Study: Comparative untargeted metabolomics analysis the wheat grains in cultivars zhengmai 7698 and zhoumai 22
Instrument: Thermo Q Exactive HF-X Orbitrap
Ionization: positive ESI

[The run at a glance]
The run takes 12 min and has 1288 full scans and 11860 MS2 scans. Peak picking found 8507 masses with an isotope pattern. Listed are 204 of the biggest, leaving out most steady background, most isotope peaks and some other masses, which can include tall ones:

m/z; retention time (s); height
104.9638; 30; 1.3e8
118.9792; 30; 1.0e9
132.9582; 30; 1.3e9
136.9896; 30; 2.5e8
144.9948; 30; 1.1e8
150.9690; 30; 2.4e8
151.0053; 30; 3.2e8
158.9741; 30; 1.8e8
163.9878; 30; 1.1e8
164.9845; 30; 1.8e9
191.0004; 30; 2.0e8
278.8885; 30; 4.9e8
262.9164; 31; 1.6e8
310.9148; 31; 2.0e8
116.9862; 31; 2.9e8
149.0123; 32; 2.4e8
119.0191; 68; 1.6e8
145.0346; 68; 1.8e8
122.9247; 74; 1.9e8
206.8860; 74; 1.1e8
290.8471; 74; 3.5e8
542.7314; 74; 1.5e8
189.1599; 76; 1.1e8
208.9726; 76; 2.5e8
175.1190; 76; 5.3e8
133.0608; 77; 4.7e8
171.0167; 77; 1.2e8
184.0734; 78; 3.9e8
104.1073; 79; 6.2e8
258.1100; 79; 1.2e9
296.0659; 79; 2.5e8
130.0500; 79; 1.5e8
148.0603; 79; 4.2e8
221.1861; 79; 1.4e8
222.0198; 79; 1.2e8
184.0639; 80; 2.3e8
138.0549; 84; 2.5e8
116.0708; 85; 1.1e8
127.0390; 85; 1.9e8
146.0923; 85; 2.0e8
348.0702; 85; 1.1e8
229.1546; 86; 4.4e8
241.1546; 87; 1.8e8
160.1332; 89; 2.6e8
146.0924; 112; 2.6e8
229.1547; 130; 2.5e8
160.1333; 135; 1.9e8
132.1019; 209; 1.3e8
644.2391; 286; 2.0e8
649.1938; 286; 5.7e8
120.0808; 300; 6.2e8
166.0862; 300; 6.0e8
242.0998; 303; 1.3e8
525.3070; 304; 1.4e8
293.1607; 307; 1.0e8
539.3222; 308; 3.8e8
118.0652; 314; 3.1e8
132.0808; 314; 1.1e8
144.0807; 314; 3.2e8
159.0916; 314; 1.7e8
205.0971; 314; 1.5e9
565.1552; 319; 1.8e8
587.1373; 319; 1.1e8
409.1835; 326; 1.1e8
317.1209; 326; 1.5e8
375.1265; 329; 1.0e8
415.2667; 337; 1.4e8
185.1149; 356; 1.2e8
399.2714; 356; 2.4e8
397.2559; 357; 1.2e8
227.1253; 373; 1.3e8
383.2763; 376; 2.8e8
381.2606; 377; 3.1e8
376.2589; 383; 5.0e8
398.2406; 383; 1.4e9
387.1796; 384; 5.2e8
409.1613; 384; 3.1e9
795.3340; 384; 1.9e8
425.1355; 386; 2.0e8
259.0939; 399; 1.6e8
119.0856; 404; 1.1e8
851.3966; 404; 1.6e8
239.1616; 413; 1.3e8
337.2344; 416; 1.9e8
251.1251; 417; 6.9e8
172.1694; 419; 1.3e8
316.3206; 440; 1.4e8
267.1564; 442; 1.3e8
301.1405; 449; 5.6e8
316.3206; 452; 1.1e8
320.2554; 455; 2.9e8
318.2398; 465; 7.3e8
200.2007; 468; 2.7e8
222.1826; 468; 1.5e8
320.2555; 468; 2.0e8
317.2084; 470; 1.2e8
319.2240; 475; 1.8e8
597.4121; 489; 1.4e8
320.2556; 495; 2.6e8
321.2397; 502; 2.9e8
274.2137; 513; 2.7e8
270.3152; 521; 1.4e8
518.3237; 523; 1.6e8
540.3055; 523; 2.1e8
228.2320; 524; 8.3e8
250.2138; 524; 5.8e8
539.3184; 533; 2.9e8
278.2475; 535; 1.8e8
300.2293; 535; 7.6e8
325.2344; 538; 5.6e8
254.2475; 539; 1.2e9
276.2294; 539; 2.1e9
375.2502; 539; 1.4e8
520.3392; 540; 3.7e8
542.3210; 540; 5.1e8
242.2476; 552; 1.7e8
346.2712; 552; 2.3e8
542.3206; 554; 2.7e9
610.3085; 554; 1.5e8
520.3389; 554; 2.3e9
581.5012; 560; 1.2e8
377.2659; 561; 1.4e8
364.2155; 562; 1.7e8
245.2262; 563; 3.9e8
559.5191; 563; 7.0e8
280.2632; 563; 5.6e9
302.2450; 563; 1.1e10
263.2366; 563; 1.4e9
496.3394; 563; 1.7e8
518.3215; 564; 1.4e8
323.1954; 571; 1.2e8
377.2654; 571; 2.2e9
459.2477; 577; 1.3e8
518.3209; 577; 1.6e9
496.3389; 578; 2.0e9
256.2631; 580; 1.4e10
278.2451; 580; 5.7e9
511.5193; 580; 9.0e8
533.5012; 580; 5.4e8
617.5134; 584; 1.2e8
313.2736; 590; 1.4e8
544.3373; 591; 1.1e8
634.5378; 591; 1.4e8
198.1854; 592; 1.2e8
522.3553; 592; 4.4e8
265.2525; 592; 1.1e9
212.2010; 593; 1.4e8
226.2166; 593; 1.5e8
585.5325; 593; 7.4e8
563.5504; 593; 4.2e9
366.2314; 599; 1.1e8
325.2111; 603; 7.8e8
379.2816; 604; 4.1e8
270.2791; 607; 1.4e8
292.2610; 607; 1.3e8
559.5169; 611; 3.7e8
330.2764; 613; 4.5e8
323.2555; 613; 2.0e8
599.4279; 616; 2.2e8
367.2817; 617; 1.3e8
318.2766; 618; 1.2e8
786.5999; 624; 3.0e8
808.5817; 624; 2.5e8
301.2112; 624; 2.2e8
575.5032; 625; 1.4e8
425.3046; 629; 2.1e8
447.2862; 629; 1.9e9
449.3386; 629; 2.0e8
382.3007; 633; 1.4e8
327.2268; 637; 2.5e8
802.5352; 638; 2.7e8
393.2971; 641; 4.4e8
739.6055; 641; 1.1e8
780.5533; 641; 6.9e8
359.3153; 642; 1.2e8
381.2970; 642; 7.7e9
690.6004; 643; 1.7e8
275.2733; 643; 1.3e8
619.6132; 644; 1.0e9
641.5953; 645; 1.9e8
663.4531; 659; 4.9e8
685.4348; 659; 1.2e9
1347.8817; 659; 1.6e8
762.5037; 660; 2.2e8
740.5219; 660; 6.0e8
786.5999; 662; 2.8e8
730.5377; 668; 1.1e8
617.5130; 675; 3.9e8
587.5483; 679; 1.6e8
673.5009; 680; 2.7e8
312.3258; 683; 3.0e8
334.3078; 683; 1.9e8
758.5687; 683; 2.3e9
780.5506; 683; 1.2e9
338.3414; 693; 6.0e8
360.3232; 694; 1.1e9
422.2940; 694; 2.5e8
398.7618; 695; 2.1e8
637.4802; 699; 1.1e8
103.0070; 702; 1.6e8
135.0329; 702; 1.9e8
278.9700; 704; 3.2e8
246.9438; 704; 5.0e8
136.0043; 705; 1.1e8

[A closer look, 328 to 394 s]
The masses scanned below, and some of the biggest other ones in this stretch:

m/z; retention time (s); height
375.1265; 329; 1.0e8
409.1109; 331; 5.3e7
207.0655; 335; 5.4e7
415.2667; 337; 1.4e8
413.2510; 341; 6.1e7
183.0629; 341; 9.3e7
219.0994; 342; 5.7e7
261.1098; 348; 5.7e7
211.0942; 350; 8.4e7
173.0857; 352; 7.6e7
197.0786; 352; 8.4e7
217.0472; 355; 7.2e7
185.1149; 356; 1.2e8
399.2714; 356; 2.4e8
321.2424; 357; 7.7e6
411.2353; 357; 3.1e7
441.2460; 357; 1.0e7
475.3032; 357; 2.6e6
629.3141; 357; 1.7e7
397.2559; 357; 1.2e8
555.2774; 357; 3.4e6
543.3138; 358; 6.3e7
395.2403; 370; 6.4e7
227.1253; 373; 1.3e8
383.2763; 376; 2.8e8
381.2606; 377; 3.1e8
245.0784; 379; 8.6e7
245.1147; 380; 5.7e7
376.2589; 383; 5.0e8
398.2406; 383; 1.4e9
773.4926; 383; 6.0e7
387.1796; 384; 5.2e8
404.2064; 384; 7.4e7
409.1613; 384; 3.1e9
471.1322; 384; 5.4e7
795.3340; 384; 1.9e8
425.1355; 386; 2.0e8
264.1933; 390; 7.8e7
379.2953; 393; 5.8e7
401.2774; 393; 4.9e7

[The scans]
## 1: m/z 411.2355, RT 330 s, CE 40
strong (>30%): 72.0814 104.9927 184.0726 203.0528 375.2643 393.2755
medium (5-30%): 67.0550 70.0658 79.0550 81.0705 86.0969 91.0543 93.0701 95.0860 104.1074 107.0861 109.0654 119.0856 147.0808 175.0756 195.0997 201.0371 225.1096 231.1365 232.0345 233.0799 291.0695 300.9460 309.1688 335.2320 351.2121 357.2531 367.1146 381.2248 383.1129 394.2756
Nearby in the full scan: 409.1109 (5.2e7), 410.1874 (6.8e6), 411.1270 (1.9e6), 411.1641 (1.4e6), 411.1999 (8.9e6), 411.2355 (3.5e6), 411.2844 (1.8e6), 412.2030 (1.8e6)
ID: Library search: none. No confident formula. Low-mass fragments fit 119.0856 C9H11+, 109.0654 C7H9O+, 107.0861 C8H11+, 104.1074 C5H14NO+, 95.0860 C7H11+, 93.0701 C7H9+, 91.0543 C7H7+, 86.0969 C5H12N+, 81.0705 C6H9+, 79.0550 C6H7+, 72.0814 C4H10N+, 70.0658 C4H8N+, 67.0550 C5H7+. Commonly read as 104.1074 (choline), 70.0658 (proline immonium), though other structures fit. The spectrum may be mixed.

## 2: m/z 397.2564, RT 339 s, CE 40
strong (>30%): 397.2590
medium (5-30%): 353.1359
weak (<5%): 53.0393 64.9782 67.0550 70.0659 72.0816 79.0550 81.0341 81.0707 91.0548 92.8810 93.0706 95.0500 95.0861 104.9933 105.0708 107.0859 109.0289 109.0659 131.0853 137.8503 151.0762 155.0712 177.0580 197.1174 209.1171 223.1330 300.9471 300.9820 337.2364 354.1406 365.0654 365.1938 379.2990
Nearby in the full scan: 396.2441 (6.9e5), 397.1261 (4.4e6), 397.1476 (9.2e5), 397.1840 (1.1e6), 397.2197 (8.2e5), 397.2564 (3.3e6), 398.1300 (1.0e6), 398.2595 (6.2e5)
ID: Ion formula probably C20H38NaO6+. This scan alone may not settle the call. The spectrum may be mixed.

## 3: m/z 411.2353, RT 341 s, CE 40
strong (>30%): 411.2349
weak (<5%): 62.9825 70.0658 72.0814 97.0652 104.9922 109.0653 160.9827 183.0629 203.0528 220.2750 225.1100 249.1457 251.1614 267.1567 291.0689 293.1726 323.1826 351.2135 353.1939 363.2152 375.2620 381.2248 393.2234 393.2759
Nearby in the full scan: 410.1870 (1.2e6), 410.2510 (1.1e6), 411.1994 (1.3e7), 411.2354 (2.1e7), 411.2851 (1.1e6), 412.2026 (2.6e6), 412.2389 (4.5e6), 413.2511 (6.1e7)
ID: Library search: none. No confident formula. Losses from the precursor: CH2O to 381.2248. Low-mass fragments fit 109.0653 C7H9O+, 97.0652 C6H9O+, 72.0814 C4H10N+, 70.0658 C4H8N+. Commonly read as 70.0658 (proline immonium), though other structures fit.

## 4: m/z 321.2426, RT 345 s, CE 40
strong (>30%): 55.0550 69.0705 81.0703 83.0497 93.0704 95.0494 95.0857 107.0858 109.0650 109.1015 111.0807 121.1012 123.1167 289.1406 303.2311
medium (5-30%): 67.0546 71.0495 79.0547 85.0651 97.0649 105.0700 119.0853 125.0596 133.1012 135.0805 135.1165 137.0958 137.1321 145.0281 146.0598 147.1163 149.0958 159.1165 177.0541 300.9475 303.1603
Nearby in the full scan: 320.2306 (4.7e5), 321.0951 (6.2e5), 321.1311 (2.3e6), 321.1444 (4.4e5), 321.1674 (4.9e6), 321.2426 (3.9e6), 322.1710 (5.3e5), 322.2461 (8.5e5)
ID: Ion C20H33O3+, likely [M+H]+ of C20H32O3; structure open. The spectrum may be mixed.
Assigned peaks: m/z 55.0550 C4H7+; m/z 67.0546 C5H7+; m/z 69.0705 C5H9+; m/z 71.0495 C4H7O+; m/z 79.0547 C6H7+; m/z 81.0703 C6H9+; m/z 83.0497 C5H7O+; m/z 85.0651 C5H9O+; m/z 93.0704 C7H9+; m/z 95.0494 C6H7O+; m/z 95.0857 C7H11+; m/z 97.0649 C6H9O+; m/z 105.0700 C8H9+; m/z 107.0858 C8H11+; m/z 109.0650 C7H9O+; m/z 109.1015 C8H13+; m/z 111.0807 C7H11O+; m/z 119.0853 C9H11+; m/z 121.1012 C9H13+; m/z 123.1167 C9H15+; m/z 125.0596 C7H9O2+; m/z 133.1012 C10H13+; m/z 135.0805 C9H11O+; m/z 135.1165 C10H15+; m/z 137.0958 C9H13O+; m/z 137.1321 C10H17+; m/z 147.1163 C11H15+; m/z 149.0958 C10H13O+; m/z 159.1165 C12H15+

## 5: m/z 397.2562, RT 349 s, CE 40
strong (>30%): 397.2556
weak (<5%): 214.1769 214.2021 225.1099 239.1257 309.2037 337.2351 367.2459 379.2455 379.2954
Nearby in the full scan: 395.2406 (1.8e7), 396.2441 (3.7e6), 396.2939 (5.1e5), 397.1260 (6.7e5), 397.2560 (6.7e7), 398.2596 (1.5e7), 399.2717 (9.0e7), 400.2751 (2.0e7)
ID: Ion C20H38NaO6+, likely [M+Na]+ of C20H38O6; structure open.
Assigned peaks: m/z 225.1099 C10H18NaO4+; m/z 239.1257 C11H20NaO4+; m/z 309.2037 C16H30NaO4+ (loss of C4H8O2); m/z 337.2351 C18H34NaO4+ (loss of C2H4O2); m/z 367.2459 C19H36NaO5+ (loss of CH2O); m/z 379.2455 C20H36NaO5+ (loss of H2O); m/z 397.2556 C20H38NaO6+ precursor

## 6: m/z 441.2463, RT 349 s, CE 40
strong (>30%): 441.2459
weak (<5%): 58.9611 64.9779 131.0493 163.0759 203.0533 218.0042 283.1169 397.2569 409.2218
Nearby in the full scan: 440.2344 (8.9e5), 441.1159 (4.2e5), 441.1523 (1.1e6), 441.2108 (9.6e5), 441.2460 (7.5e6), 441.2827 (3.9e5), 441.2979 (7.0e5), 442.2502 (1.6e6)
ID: Ion formula probably C21H38NaO8+. This ion alone may not settle the call.
Assigned peaks: m/z 131.0493 C9H7O+; m/z 163.0759 C10H11O2+; m/z 203.0533 C6H12NaO6+; m/z 283.1169 C12H20NaO6+; m/z 397.2569 C20H38NaO6+ (loss of CO2); m/z 409.2218 C20H34NaO7+ (loss of CH4O); m/z 441.2459 C21H38NaO8+ precursor

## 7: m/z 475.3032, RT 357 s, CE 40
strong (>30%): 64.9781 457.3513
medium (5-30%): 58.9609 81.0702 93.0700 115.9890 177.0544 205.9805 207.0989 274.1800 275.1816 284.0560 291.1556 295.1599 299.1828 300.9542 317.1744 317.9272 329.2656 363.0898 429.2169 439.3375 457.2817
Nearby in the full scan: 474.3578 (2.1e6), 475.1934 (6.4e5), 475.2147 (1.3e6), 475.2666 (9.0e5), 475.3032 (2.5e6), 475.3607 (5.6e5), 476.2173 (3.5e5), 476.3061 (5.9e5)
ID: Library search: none. No confident formula. Low-mass fragments fit 93.0700 C7H9+, 81.0702 C6H9+. The spectrum may be mixed.

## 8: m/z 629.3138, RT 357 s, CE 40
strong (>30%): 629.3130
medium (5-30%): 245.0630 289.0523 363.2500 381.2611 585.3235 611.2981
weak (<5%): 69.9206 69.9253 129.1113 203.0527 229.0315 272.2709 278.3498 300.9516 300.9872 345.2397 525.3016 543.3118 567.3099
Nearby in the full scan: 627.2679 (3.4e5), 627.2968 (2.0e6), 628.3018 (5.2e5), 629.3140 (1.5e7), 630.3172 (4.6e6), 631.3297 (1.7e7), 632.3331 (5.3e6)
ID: Ion C29H50NaO13+, likely [M+Na]+ of C29H50O13; structure open.
Assigned peaks: m/z 203.0527 C6H12NaO6+; m/z 229.0315 C7H10NaO7+; m/z 245.0630 C8H14NaO7+; m/z 345.2397 C20H34NaO3+; m/z 363.2500 C20H36NaO4+; m/z 381.2611 C20H38NaO5+; m/z 585.3235 C28H50NaO11+ (loss of CO2); m/z 629.3130 C29H50NaO13+ precursor

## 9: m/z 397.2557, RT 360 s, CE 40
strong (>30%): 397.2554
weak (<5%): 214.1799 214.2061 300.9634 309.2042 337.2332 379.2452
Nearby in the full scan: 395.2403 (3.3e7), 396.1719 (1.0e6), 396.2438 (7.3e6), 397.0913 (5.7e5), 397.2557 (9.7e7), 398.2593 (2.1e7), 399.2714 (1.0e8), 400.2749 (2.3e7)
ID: The ion is C20H38NaO6+. This scan alone may not settle the call.

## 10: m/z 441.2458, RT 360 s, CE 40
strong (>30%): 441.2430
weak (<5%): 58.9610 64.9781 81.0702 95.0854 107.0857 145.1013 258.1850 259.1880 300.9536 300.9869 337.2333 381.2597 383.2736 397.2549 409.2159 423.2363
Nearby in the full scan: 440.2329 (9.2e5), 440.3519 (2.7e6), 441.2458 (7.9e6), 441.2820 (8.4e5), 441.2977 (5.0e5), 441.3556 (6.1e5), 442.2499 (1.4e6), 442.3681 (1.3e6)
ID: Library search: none. No confident formula. Losses from the precursor: H2O to 423.2363. Low-mass fragments fit 145.1013 C11H13+, 107.0857 C8H11+, 95.0854 C7H11+, 81.0702 C6H9+.

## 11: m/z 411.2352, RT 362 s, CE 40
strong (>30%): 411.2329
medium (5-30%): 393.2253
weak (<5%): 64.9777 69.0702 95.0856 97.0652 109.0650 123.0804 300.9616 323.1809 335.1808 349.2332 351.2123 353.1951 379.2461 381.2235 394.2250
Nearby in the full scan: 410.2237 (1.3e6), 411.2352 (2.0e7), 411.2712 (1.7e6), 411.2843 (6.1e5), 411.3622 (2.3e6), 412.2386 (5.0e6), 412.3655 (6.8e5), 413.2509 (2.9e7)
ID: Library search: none. Tentative formulas, best first: C17H35N2O9+ 0.29. Losses from the precursor: H2O to 393.2253. Low-mass fragments fit 109.0650 C7H9O+, 97.0652 C6H9O+, 95.0856 C7H11+, 69.0702 C5H9+.

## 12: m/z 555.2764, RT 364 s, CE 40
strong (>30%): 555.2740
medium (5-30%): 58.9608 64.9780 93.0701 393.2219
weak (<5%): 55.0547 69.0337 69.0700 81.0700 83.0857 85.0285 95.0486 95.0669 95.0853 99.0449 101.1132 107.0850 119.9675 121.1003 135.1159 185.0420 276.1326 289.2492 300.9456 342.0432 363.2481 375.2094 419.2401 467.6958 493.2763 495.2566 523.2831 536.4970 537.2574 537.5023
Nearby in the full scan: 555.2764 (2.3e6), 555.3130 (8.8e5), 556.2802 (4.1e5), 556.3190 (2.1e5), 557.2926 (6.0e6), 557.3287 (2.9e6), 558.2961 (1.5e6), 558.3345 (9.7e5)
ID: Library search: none. No confident formula. Losses from the precursor: C2H4O2 to 495.2566. Low-mass fragments fit 99.0449 C5H7O2+, 95.0853 C7H11+, 93.0701 C7H9+, 85.0285 C4H5O2+, 83.0857 C6H11+, 81.0700 C6H9+, 69.0700 C5H9+, 69.0337 C4H5O+, 55.0547 C4H7+.

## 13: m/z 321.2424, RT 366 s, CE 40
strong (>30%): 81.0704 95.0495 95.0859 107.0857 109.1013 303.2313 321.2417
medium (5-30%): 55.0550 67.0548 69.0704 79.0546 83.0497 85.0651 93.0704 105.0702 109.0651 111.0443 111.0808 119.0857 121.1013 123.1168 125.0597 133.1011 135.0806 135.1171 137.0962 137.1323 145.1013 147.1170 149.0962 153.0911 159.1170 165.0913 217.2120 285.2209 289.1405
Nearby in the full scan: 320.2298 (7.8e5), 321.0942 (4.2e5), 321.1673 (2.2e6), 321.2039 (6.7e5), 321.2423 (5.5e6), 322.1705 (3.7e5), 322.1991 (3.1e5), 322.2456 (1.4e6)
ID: The ion is C20H33O3+.
Assigned peaks: m/z 55.0550 C4H7+; m/z 67.0548 C5H7+; m/z 69.0704 C5H9+; m/z 79.0546 C6H7+; m/z 81.0704 C6H9+; m/z 83.0497 C5H7O+; m/z 85.0651 C5H9O+; m/z 93.0704 C7H9+; m/z 95.0495 C6H7O+; m/z 95.0859 C7H11+; m/z 105.0702 C8H9+; m/z 107.0857 C8H11+; m/z 109.0651 C7H9O+; m/z 109.1013 C8H13+; m/z 111.0443 C6H7O2+; m/z 111.0808 C7H11O+; m/z 119.0857 C9H11+; m/z 121.1013 C9H13+; m/z 123.1168 C9H15+; m/z 125.0597 C7H9O2+; m/z 133.1011 C10H13+; m/z 135.0806 C9H11O+; m/z 135.1171 C10H15+; m/z 137.0962 C9H13O+; m/z 137.1323 C10H17+; m/z 145.1013 C11H13+; m/z 147.1170 C11H15+; m/z 149.0962 C10H13O+; m/z 153.0911 C9H13O2+; m/z 159.1170 C12H15+; m/z 165.0913 C10H13O2+; m/z 285.2209 C20H29O+ (loss of 2 H2O); m/z 303.2313 C20H31O2+ (loss of H2O); m/z 321.2417 C20H33O3+ precursor

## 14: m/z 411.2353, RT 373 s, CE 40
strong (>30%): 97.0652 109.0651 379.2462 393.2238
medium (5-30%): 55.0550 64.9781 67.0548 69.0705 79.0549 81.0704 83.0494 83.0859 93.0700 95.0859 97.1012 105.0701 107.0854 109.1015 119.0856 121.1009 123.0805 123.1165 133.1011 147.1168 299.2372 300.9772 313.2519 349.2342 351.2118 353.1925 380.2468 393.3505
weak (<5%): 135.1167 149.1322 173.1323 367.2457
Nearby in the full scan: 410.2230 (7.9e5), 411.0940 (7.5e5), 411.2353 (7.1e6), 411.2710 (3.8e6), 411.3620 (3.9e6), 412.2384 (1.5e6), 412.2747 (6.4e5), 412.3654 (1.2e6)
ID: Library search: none. Tentative formulas, best first: C17H35N2O9+ 0.11. Low-mass fragments fit 147.1168 C11H15+, 133.1011 C10H13+, 123.1165 C9H15+, 121.1009 C9H13+, 119.0856 C9H11+, 109.1015 C8H13+, 109.0651 C7H9O+, 107.0854 C8H11+, 105.0701 C8H9+, 97.1012 C7H13+, 97.0652 C6H9O+, 95.0859 C7H11+, 93.0700 C7H9+, 83.0859 C6H11+, 83.0494 C5H7O+, 81.0704 C6H9+, 79.0549 C6H7+, 69.0705 C5H9+, 67.0548 C5H7+, 55.0550 C4H7+. The spectrum may be mixed.

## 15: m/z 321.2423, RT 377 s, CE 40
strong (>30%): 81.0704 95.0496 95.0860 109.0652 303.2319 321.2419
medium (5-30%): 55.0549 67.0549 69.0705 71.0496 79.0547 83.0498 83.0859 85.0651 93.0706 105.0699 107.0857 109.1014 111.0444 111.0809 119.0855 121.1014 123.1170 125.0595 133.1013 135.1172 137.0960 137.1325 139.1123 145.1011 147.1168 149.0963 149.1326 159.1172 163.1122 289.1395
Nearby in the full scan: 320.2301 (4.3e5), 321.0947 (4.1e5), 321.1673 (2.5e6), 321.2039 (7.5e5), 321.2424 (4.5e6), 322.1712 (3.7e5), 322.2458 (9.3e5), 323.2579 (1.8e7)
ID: The ion is C20H33O3+.
Assigned peaks: m/z 55.0549 C4H7+; m/z 67.0549 C5H7+; m/z 69.0705 C5H9+; m/z 71.0496 C4H7O+; m/z 79.0547 C6H7+; m/z 81.0704 C6H9+; m/z 83.0498 C5H7O+; m/z 83.0859 C6H11+; m/z 85.0651 C5H9O+; m/z 93.0706 C7H9+; m/z 95.0496 C6H7O+; m/z 95.0860 C7H11+; m/z 105.0699 C8H9+; m/z 107.0857 C8H11+; m/z 109.0652 C7H9O+; m/z 109.1014 C8H13+; m/z 111.0444 C6H7O2+; m/z 111.0809 C7H11O+; m/z 119.0855 C9H11+; m/z 121.1014 C9H13+; m/z 123.1170 C9H15+; m/z 125.0595 C7H9O2+; m/z 133.1013 C10H13+; m/z 135.1172 C10H15+; m/z 137.0960 C9H13O+; m/z 137.1325 C10H17+; m/z 139.1123 C9H15O+; m/z 145.1011 C11H13+; m/z 147.1168 C11H15+; m/z 149.0963 C10H13O+; m/z 149.1326 C11H17+; m/z 159.1172 C12H15+; m/z 163.1122 C11H15O+; m/z 303.2319 C20H31O2+ (loss of H2O); m/z 321.2419 C20H33O3+ precursor

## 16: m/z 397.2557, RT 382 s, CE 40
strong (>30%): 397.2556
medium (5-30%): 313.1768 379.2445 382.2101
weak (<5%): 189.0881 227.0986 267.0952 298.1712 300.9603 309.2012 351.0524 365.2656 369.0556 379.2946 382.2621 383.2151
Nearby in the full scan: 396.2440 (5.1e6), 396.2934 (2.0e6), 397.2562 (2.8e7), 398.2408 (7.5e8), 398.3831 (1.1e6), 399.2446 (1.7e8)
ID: The ion is C20H38NaO6+. This scan alone may not settle the call.

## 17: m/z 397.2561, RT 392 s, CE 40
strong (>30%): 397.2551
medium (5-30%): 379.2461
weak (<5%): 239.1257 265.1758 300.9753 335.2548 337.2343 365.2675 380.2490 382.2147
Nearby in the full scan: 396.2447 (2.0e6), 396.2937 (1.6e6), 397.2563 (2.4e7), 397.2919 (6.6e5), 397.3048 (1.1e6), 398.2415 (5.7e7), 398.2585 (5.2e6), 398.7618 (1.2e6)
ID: Ion C20H38NaO6+, likely [M+Na]+ of C20H38O6; structure open.
Assigned peaks: m/z 239.1257 C11H20NaO4+; m/z 337.2343 C18H34NaO4+ (loss of C2H4O2); m/z 379.2461 C20H36NaO5+ (loss of H2O); m/z 397.2551 C20H38NaO6+ precursor

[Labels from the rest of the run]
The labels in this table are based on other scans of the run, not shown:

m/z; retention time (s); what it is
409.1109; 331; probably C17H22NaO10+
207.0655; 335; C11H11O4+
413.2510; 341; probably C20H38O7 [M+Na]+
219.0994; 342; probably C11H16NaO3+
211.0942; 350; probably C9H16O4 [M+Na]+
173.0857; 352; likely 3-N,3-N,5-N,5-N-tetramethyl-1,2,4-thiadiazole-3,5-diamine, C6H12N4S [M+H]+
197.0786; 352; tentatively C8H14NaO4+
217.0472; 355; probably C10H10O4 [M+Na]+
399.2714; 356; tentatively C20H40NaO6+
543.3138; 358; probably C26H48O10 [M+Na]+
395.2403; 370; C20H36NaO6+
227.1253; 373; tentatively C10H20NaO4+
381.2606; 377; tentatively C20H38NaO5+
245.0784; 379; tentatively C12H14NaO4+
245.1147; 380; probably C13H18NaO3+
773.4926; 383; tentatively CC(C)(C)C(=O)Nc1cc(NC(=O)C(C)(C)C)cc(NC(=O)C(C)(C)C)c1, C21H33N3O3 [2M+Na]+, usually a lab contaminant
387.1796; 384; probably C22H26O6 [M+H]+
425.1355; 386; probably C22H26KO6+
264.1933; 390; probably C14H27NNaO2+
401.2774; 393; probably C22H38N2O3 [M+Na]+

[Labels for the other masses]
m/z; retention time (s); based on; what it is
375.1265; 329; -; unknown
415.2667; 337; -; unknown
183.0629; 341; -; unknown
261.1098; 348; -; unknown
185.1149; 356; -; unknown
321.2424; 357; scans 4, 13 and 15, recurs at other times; probably C20H32O3 [M+H]+ (the spectrum may be mixed) (perhaps background, or a peak's tail)
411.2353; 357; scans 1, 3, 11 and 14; unknown
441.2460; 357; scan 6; tentatively C21H38NaO8+
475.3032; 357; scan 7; unknown
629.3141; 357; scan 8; probably C29H50O13 [M+Na]+
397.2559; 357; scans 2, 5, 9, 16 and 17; probably C20H38O6 [M+Na]+
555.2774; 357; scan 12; unknown
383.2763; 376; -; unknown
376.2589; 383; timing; probably [M+H]+ of the molecule that gives 773.4926 (C21H33N3O3), usually a lab contaminant
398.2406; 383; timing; probably [M+Na]+ of the molecule that gives 773.4926 (C21H33N3O3), usually a lab contaminant
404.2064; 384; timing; probably [M+NH4]+ of the molecule that gives 387.1796 (C22H26O6)
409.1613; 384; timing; probably [M+Na]+ of the molecule that gives 387.1796 (C22H26O6)
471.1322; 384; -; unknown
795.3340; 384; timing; probably [2M+Na]+ of the molecule that gives 387.1796 (C22H26O6)
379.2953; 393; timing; probably [M+H]+ of the molecule that gives 401.2774 (C22H38N2O3)

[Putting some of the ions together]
- At 383 s, 3 masses probably come from one molecule, tentatively CC(C)(C)C(=O)Nc1cc(NC(=O)C(C)(C)C)cc(NC(=O)C(C)(C)C)c1 (C21H33N3O3), usually a lab contaminant: 773.4926 [2M+Na]+, 376.2589 [M+H]+ and 398.2406 [M+Na]+.
- At 384 s, 4 masses probably come from one molecule, C22H26O6: 387.1796 [M+H]+, 409.1613 [M+Na]+, 404.2064 [M+NH4]+ and 795.3340 [2M+Na]+.
- At 393 s, 2 masses probably come from one molecule, C22H38N2O3: 401.2774 [M+Na]+ and 379.2953 [M+H]+.